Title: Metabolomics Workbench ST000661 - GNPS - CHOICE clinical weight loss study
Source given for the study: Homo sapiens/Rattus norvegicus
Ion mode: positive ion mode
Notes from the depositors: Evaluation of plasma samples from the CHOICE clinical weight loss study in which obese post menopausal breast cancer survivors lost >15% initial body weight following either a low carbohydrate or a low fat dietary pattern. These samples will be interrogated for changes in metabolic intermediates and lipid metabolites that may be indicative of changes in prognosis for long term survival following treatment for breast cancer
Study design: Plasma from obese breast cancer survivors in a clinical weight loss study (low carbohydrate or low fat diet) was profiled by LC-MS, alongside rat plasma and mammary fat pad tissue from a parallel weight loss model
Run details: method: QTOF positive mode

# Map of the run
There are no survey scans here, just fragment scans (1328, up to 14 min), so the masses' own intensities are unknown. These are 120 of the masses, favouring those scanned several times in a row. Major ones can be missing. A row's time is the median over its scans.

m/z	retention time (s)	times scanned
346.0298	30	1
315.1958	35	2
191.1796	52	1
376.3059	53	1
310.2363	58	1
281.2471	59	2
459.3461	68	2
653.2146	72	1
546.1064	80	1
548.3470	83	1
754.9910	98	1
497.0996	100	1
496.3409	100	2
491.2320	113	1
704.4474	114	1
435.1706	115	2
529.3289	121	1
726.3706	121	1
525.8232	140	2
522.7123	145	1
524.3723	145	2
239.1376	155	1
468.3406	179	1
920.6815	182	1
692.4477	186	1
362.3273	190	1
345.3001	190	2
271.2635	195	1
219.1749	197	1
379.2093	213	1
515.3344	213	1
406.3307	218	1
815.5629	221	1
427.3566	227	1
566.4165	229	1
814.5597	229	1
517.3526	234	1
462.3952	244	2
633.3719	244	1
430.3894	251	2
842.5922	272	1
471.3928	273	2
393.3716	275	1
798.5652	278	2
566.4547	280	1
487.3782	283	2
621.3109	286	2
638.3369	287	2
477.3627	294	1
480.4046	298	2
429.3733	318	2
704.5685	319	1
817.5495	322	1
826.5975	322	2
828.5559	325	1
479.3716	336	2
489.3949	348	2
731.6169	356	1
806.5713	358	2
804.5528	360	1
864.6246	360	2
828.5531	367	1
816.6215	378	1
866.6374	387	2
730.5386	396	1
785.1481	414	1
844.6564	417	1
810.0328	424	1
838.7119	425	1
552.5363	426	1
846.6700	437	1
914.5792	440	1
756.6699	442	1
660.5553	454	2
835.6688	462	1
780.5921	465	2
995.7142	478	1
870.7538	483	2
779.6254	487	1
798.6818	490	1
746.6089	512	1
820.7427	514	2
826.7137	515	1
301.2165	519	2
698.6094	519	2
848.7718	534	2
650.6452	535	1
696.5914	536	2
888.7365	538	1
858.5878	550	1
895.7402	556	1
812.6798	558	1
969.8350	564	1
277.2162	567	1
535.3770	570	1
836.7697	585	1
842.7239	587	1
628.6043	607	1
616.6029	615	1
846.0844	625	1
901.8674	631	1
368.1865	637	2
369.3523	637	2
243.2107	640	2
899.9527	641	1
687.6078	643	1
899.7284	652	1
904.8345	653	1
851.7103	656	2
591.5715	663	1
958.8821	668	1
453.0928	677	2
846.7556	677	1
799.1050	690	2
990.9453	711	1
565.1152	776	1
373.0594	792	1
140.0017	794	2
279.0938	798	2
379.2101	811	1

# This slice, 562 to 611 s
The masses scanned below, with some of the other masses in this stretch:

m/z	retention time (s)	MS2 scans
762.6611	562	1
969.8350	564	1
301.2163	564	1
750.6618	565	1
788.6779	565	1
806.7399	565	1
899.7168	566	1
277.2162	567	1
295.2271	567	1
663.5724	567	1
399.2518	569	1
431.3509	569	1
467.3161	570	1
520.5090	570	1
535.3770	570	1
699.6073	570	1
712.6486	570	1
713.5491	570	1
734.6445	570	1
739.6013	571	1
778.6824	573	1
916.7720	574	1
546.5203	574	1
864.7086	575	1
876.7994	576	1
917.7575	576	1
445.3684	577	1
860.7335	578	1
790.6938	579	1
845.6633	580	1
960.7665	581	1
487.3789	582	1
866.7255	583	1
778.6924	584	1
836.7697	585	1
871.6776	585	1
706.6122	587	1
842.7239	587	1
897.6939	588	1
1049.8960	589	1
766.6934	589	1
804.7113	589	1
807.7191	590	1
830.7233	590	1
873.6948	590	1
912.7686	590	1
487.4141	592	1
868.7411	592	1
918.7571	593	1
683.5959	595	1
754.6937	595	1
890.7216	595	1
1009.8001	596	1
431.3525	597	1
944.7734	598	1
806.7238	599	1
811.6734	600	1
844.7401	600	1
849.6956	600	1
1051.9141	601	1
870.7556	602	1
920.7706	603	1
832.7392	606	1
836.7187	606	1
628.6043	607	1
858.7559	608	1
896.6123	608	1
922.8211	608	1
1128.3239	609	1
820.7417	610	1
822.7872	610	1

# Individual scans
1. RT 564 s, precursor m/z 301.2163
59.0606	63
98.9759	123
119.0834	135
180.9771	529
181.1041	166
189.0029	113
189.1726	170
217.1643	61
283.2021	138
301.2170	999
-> Tentative composition C20H29O2+. This scan alone may not settle the call.

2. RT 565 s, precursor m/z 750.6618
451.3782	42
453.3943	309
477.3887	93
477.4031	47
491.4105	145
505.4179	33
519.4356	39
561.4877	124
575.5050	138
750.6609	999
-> Lipid: TG 43:2 (C46H84O6, [M+NH4]+).
Peaks: 451.3782 C28H51O4+ | 453.3943 C28H53O4+ | 491.4105 C31H55O4+ | 561.4877 C36H65O4+ | 575.5050 C37H67O4+ | 750.6609 precursor

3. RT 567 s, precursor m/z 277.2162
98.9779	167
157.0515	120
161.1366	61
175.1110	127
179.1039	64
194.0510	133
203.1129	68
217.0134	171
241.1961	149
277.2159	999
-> Tentative composition C18H29O2+. This scan alone may not settle the call.

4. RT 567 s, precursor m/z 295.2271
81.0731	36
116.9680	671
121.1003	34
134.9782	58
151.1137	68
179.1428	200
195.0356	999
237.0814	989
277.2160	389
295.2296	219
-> Tentative composition C18H31O3+. This ion alone may not settle the call. Much of the strong signal is not assigned to this ion.

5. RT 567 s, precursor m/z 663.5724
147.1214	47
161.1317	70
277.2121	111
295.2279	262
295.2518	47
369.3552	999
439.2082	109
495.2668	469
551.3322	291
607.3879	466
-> The ion is C45H75O3+. This ion alone may not settle the call.

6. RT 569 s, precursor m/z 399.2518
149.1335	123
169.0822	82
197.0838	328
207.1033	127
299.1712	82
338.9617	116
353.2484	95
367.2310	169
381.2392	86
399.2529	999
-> Tentative composition C18H40O7P+. This scan alone may not settle the call.

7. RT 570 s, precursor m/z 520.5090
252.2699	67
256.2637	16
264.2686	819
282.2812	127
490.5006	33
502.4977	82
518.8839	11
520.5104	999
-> Level 3: Cer 18:1;O2/16:0 | C34H67NO3 | [M+H-H2O]+.
Peaks: 252.2699 C17H34N+ | 264.2686 C18H34N+ | 282.2812 C18H36NO+ | 502.4977 C34H64NO+ (H2O lost) | 520.5104 precursor

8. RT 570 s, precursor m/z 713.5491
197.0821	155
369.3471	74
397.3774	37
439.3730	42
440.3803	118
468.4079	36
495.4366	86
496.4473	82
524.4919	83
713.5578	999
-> Unknown.

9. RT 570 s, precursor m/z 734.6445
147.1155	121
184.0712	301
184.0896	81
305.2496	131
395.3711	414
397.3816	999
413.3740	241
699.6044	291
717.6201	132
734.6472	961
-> Neutral losses: NH3 to 717.6201, H2O + NH3 to 699.6044.

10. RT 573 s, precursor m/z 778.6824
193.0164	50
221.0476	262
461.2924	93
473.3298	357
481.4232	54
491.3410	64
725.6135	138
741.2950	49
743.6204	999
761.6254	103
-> Tentative composition C48H90NO6+. The selected precursor is its M+2 isotope peak.

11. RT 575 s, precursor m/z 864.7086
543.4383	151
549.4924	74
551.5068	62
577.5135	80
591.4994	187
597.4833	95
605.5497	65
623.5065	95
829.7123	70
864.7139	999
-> The ion is C55H94NO6+.
Peaks: 543.4383 C35H59O4+ | 549.4924 C38H63NO+• | 591.4994 C37H67O5+ | 605.5497 C39H73O4+ | 623.5065 C41H67O4+ | 864.7139 precursor

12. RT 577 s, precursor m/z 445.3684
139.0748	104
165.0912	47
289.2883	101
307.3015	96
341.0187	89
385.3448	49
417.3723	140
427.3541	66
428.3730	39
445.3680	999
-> The ion is C29H49O3+.
Peaks: 139.0748 C8H11O2+ | 165.0912 C10H13O2+ | 289.2883 C21H37+ | 307.3015 C21H39O+ | 385.3448 C27H45O+ (C2H4O2 lost) | 417.3723 C28H49O2+ (CO lost) | 445.3680 precursor

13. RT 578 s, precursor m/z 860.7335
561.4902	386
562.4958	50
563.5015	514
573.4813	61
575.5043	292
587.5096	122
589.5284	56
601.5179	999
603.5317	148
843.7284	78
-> Likely formula C53H94O7 ([M+NH4]+, ion C53H98NO7+). This scan alone may not settle the call.
Peaks: 561.4902 C36H65O4+ | 563.5015 C36H67O4+ | 575.5043 C37H67O4+ | 601.5179 C39H69O4+ | 603.5317 C39H71O4+

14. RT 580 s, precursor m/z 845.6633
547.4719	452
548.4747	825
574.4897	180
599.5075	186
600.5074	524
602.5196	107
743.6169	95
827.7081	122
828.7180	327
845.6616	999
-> Tentative composition C53H90NaO6+.
Peaks: 599.5075 C39H67O4+ | 845.6616 precursor

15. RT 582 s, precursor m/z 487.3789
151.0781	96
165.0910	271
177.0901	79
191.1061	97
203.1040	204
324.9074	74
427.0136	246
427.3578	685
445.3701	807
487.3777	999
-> Tentative composition C31H51O4+. This scan alone may not settle the call.
Peaks: 165.0910 C10H13O2+ | 177.0901 C11H13O2+ | 191.1061 C12H15O2+ | 427.3578 C29H47O2+ (C2H4O2 lost) | 445.3701 C29H49O3+ (C2H2O lost) | 487.3777 precursor

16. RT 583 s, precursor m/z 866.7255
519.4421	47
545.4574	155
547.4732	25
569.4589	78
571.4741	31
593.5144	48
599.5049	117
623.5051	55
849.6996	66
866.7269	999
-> [M+NH4]+ of TG 52:7, C55H92O6 (rule-based lipid annotation).
Peaks: 519.4421 C33H59O4+ | 545.4574 C35H61O4+ | 547.4732 C35H63O4+ | 569.4589 C37H61O4+ | 571.4741 C37H63O4+ | 593.5144 C37H69O5+ | 599.5049 C39H67O4+ | 623.5051 C41H67O4+ | 849.6996 C55H93O6+ (NH3 lost) | 866.7269 precursor

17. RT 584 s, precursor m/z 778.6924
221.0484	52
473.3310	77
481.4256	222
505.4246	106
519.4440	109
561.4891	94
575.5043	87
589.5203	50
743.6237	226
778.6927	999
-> The ion is C48H92NO6+.
Peaks: 481.4256 C30H57O4+ | 505.4246 C32H57O4+ | 519.4440 C33H59O4+ | 561.4891 C36H65O4+ | 575.5043 C37H67O4+ | 589.5203 C38H69O4+ | 778.6927 precursor

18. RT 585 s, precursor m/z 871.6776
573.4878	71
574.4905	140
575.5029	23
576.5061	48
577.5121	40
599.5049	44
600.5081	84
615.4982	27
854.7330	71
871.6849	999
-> Comes out with scan 16, and together they fit one molecule, C55H92O6, as [M+NH4]+ there and [M+Na]+ here. From this scan alone: Tentative composition C57H91O6+. This scan alone may not settle the call.

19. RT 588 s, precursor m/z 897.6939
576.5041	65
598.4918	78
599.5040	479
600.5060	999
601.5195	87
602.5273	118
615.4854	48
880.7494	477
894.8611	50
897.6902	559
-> Tentative composition C57H94NaO6+.

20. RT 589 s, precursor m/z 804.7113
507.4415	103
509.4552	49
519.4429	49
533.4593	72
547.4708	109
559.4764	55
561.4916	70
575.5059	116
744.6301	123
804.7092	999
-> The ion is C50H94NO6+.
Peaks: 507.4415 C32H59O4+ | 509.4552 C32H61O4+ | 519.4429 C33H59O4+ | 533.4593 C34H61O4+ | 547.4708 C35H63O4+ | 561.4916 C36H65O4+ | 575.5059 C37H67O4+ | 744.6301 C47H84O6+• | 804.7092 precursor

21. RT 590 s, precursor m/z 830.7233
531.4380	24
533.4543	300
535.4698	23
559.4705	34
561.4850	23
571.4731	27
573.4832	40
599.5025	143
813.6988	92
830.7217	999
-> Lipid: TG 49:4 (C52H92O6, [M+NH4]+).
Peaks: 531.4380 C34H59O4+ | 533.4543 C34H61O4+ | 535.4698 C34H63O4+ | 559.4705 C36H63O4+ | 561.4850 C36H65O4+ | 571.4731 C37H63O4+ | 599.5025 C39H67O4+ | 813.6988 C52H93O6+ (NH3 lost) | 830.7217 precursor

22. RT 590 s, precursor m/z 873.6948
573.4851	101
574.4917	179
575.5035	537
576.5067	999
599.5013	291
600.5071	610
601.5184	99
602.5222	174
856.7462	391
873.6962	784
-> Tentative composition C55H94NaO6+.

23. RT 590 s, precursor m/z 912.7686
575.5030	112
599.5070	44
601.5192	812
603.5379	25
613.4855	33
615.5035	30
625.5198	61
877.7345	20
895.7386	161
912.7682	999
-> Tentative composition C57H102NO7+.
Peaks: 575.5030 C37H67O4+ | 599.5070 C39H67O4+ | 601.5192 C39H69O4+ | 613.4855 C39H65O5+ | 625.5198 C41H69O4+ | 895.7386 C57H99O7+ (NH3 lost) | 912.7682 precursor

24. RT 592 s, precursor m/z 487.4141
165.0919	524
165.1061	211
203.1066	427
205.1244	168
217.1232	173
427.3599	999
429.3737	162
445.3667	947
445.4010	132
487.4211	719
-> Neutral losses: C2H2O to 445.4010, C3H6 to 445.3667. Ranked ion formulas (unconfirmed): C32H55O3+, score 0.66. The first would be C32H54O3 as [M+H]+. If C32H55O3+: peaks explained: 445.3667 C29H49O3+, 429.3737 C29H49O2+, 427.3599 C29H47O2+, 217.1232 C14H17O2+, 203.1066 C13H15O2+, 165.0919 C10H13O2+.

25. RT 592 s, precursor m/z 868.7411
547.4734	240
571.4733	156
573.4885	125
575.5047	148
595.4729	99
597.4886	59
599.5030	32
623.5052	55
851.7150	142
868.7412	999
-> Lipid: TG 52:6 (C55H94O6, [M+NH4]+). Sum composition; the individual chains are not resolved.
Peaks: 547.4734 C35H63O4+ | 571.4733 C37H63O4+ | 573.4885 C37H65O4+ | 575.5047 C37H67O4+ | 595.4729 C39H63O4+ | 597.4886 C39H65O4+ | 599.5030 C39H67O4+ | 623.5052 C41H67O4+ | 851.7150 C55H95O6+ (NH3 lost) | 868.7412 precursor

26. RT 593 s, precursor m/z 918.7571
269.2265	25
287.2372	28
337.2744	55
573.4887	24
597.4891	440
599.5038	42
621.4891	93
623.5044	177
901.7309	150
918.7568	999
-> Lipid: TG 56:9 (C59H96O6, [M+NH4]+). Only the total of carbons and double bonds is known.
Peaks: 269.2265 C20H29+ | 287.2372 C20H31O+ | 337.2744 C21H37O3+ | 573.4887 C37H65O4+ | 597.4891 C39H65O4+ | 599.5038 C39H67O4+ | 621.4891 C41H65O4+ | 623.5044 C41H67O4+ | 901.7309 C59H97O6+ (NH3 lost) | 918.7568 precursor

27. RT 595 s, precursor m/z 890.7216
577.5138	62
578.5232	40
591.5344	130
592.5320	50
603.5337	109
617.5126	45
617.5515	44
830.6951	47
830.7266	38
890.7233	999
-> The ion is C55H97NNaO6+. This ion alone may not settle the call.
Peaks: 577.5138 C35H70NaO4+ | 592.5320 C37H70NO4+ | 890.7233 precursor

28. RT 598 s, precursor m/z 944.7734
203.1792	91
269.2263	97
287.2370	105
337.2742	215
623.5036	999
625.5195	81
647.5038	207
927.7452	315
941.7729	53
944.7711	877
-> Level 3: TG 58:10 | C61H98O6 | [M+NH4]+. Only the total of carbons and double bonds is known.
Peaks: 203.1792 C15H23+ | 269.2263 C20H29+ | 287.2370 C20H31O+ | 337.2742 C21H37O3+ | 623.5036 C41H67O4+ | 625.5195 C41H69O4+ | 647.5038 C43H67O4+ | 927.7452 C61H99O6+ (NH3 lost) | 944.7711 precursor

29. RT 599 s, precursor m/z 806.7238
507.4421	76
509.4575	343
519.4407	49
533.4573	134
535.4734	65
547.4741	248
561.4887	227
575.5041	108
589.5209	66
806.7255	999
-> Level 3: TG 47:2 | C50H92O6 | [M+NH4]+. Only the total of carbons and double bonds is known.
Peaks: 507.4421 C32H59O4+ | 509.4575 C32H61O4+ | 519.4407 C33H59O4+ | 533.4573 C34H61O4+ | 535.4734 C34H63O4+ | 547.4741 C35H63O4+ | 561.4887 C36H65O4+ | 575.5041 C37H67O4+ | 589.5209 C38H69O4+ | 806.7255 precursor

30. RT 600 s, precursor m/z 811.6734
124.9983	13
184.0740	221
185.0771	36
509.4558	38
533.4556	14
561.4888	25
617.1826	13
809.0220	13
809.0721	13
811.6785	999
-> Comes out with scan 29, and together they fit one molecule, C50H92O6, as [M+NH4]+ there and [M+Na]+ here. Without that clue: Lipid: SM 42:3;O2 (C47H91N2O6P, [M+H]+). Sum composition; the individual chains are not resolved.
Peaks: 124.9983 C4HN2O3+ | 184.0740 C5H15NO4P+ | 811.6785 precursor

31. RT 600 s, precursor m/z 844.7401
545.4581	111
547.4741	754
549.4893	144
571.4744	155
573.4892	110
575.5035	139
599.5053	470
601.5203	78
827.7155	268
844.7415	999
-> Level 3: TG 50:4 | C53H94O6 | [M+NH4]+. Only the total of carbons and double bonds is known.
Peaks: 545.4581 C35H61O4+ | 547.4741 C35H63O4+ | 549.4893 C35H65O4+ | 571.4744 C37H63O4+ | 573.4892 C37H65O4+ | 575.5035 C37H67O4+ | 599.5053 C39H67O4+ | 601.5203 C39H69O4+ | 827.7155 C53H95O6+ (NH3 lost) | 844.7415 precursor

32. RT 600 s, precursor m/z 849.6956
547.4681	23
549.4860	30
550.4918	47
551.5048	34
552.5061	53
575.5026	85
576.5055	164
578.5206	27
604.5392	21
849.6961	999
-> Elutes with scan 31, and the two masses fit one molecule, C53H94O6, as [M+NH4]+ there and [M+Na]+ here. So this ion is probably C53H94NaO6+.
Peaks: 547.4681 C33H64NaO4+ | 849.6961 precursor

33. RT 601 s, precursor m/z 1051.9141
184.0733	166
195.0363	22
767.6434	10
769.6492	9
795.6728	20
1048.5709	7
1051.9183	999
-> Tentative composition C63H124N2O7P+.
Peaks: 184.0733 C5H15NO4P+ | 767.6434 C45H88N2O5P+ | 769.6492 C46H90O6P+ | 795.6728 C47H92N2O5P+ | 1051.9183 precursor

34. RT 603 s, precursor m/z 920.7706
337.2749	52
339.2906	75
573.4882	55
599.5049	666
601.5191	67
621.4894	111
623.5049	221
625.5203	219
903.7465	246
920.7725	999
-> [M+NH4]+ of TG 56:8, C59H98O6 (rule-based lipid annotation). Only the total of carbons and double bonds is known.
Peaks: 337.2749 C21H37O3+ | 339.2906 C21H39O3+ | 573.4882 C37H65O4+ | 599.5049 C39H67O4+ | 601.5191 C39H69O4+ | 621.4894 C41H65O4+ | 623.5049 C41H67O4+ | 625.5203 C41H69O4+ | 903.7465 C59H99O6+ (NH3 lost) | 920.7725 precursor

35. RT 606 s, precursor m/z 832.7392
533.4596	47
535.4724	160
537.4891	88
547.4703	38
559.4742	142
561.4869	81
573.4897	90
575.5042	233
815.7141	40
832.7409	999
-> triacylglycerol; TG 49:3; C52H94O6; [M+NH4]+. Only the total of carbons and double bonds is known.
Peaks: 533.4596 C34H61O4+ | 535.4724 C34H63O4+ | 537.4891 C34H65O4+ | 547.4703 C35H63O4+ | 559.4742 C36H63O4+ | 561.4869 C36H65O4+ | 573.4897 C37H65O4+ | 575.5042 C37H67O4+ | 815.7141 C52H95O6+ (NH3 lost) | 832.7409 precursor

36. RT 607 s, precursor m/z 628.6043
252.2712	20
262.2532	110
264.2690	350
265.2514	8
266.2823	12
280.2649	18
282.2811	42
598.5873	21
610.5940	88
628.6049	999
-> ceramide; Cer 42:3;O2; C42H79NO3; [M+H-H2O]+.
Peaks: 262.2532 C18H32N+ | 264.2690 C18H34N+ | 280.2649 C18H34NO+ | 282.2811 C18H36NO+ | 610.5940 C42H76NO+ (H2O lost) | 628.6049 precursor

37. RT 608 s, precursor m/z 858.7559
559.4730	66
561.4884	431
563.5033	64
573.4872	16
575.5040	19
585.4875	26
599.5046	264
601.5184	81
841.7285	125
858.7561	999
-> Level 3: TG 51:4 | C54H96O6 | [M+NH4]+. Only the total of carbons and double bonds is known.
Peaks: 559.4730 C36H63O4+ | 561.4884 C36H65O4+ | 563.5033 C36H67O4+ | 575.5040 C37H67O4+ | 585.4875 C38H65O4+ | 599.5046 C39H67O4+ | 601.5184 C39H69O4+ | 841.7285 C54H97O6+ (NH3 lost) | 858.7561 precursor

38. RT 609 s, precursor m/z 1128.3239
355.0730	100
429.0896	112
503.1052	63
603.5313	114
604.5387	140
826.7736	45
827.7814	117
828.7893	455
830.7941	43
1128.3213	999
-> Likely siloxane background ion. This scan alone may not settle the call.

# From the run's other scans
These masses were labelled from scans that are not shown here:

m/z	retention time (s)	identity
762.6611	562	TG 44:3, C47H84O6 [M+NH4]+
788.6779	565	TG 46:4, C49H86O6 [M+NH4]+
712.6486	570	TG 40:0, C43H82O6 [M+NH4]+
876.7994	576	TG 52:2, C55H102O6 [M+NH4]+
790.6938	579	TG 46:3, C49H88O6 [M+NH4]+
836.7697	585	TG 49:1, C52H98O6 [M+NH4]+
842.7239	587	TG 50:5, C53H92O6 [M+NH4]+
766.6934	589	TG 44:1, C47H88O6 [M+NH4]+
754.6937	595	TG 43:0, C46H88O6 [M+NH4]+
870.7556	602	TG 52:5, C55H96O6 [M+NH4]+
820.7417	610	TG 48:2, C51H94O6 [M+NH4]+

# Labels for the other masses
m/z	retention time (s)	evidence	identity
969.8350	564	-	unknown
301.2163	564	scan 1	tentatively C20H29O2+
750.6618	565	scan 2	TG 43:2, C46H84O6 [M+NH4]+
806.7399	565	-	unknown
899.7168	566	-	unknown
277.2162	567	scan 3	tentatively C18H29O2+
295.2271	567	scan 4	tentatively C18H31O3+ (the spectrum may be mixed)
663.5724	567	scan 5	probably C45H75O3+
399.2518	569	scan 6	tentatively C18H40O7P+
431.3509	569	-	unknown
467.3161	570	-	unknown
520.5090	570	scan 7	Cer 18:1;O2/16:0, C34H67NO3 [M+H-H2O]+
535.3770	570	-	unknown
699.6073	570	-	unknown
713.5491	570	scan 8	unknown
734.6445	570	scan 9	unknown
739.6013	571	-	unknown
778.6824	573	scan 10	perhaps an isotope peak of C48H90NO6+
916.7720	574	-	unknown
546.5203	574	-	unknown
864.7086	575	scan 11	C55H94NO6+
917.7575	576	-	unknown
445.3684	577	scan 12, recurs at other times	C29H49O3+ (perhaps background, or a peak's tail)
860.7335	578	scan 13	probably C53H94O7 [M+NH4]+
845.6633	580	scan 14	tentatively C53H90NaO6+
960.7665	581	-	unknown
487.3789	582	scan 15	tentatively C31H51O4+
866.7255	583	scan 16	TG 52:7, C55H92O6 [M+NH4]+
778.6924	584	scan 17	C48H92NO6+
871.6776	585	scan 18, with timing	tentatively C57H91O6+, though it may just be [M+Na]+ of the molecule that gives 866.7255 (TG 52:7)
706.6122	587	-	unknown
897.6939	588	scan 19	tentatively C57H94NaO6+
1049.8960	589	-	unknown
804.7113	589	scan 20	C50H94NO6+
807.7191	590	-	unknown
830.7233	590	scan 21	TG 49:4, C52H92O6 [M+NH4]+
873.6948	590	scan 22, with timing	probably [M+Na]+ of the molecule that gives 868.7411 (TG 52:6)
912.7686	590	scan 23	tentatively C57H102NO7+
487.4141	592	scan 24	unknown
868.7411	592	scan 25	TG 52:6, C55H94O6 [M+NH4]+
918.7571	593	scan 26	TG 56:9, C59H96O6 [M+NH4]+
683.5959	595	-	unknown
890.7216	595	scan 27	probably C55H97NNaO6+
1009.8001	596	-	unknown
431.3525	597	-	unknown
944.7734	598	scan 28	TG 58:10, C61H98O6 [M+NH4]+
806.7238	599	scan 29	TG 47:2, C50H92O6 [M+NH4]+
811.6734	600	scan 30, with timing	SM 42:3;O2, C47H91N2O6P [M+H]+, though it may just be [M+Na]+ of the molecule that gives 806.7238 (TG 47:2)
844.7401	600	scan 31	TG 50:4, C53H94O6 [M+NH4]+
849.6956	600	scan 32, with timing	probably [M+Na]+ of the molecule that gives 844.7401 (TG 50:4)
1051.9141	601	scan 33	tentatively C63H124N2O7P+
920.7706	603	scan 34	TG 56:8, C59H98O6 [M+NH4]+
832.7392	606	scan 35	TG 49:3, C52H94O6 [M+NH4]+
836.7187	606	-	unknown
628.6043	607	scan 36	Cer 42:3;O2, C42H79NO3 [M+H-H2O]+
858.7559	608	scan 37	TG 51:4, C54H96O6 [M+NH4]+
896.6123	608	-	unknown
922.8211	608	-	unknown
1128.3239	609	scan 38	probably a siloxane background ion
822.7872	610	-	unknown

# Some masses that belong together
- At 592 s, 2 masses probably come from one molecule, TG 52:6 (C55H94O6): 868.7411 [M+NH4]+ and 873.6948 [M+Na]+.
- At 600 s, 2 masses probably come from one molecule, TG 50:4 (C53H94O6): 844.7401 [M+NH4]+ and 849.6956 [M+Na]+.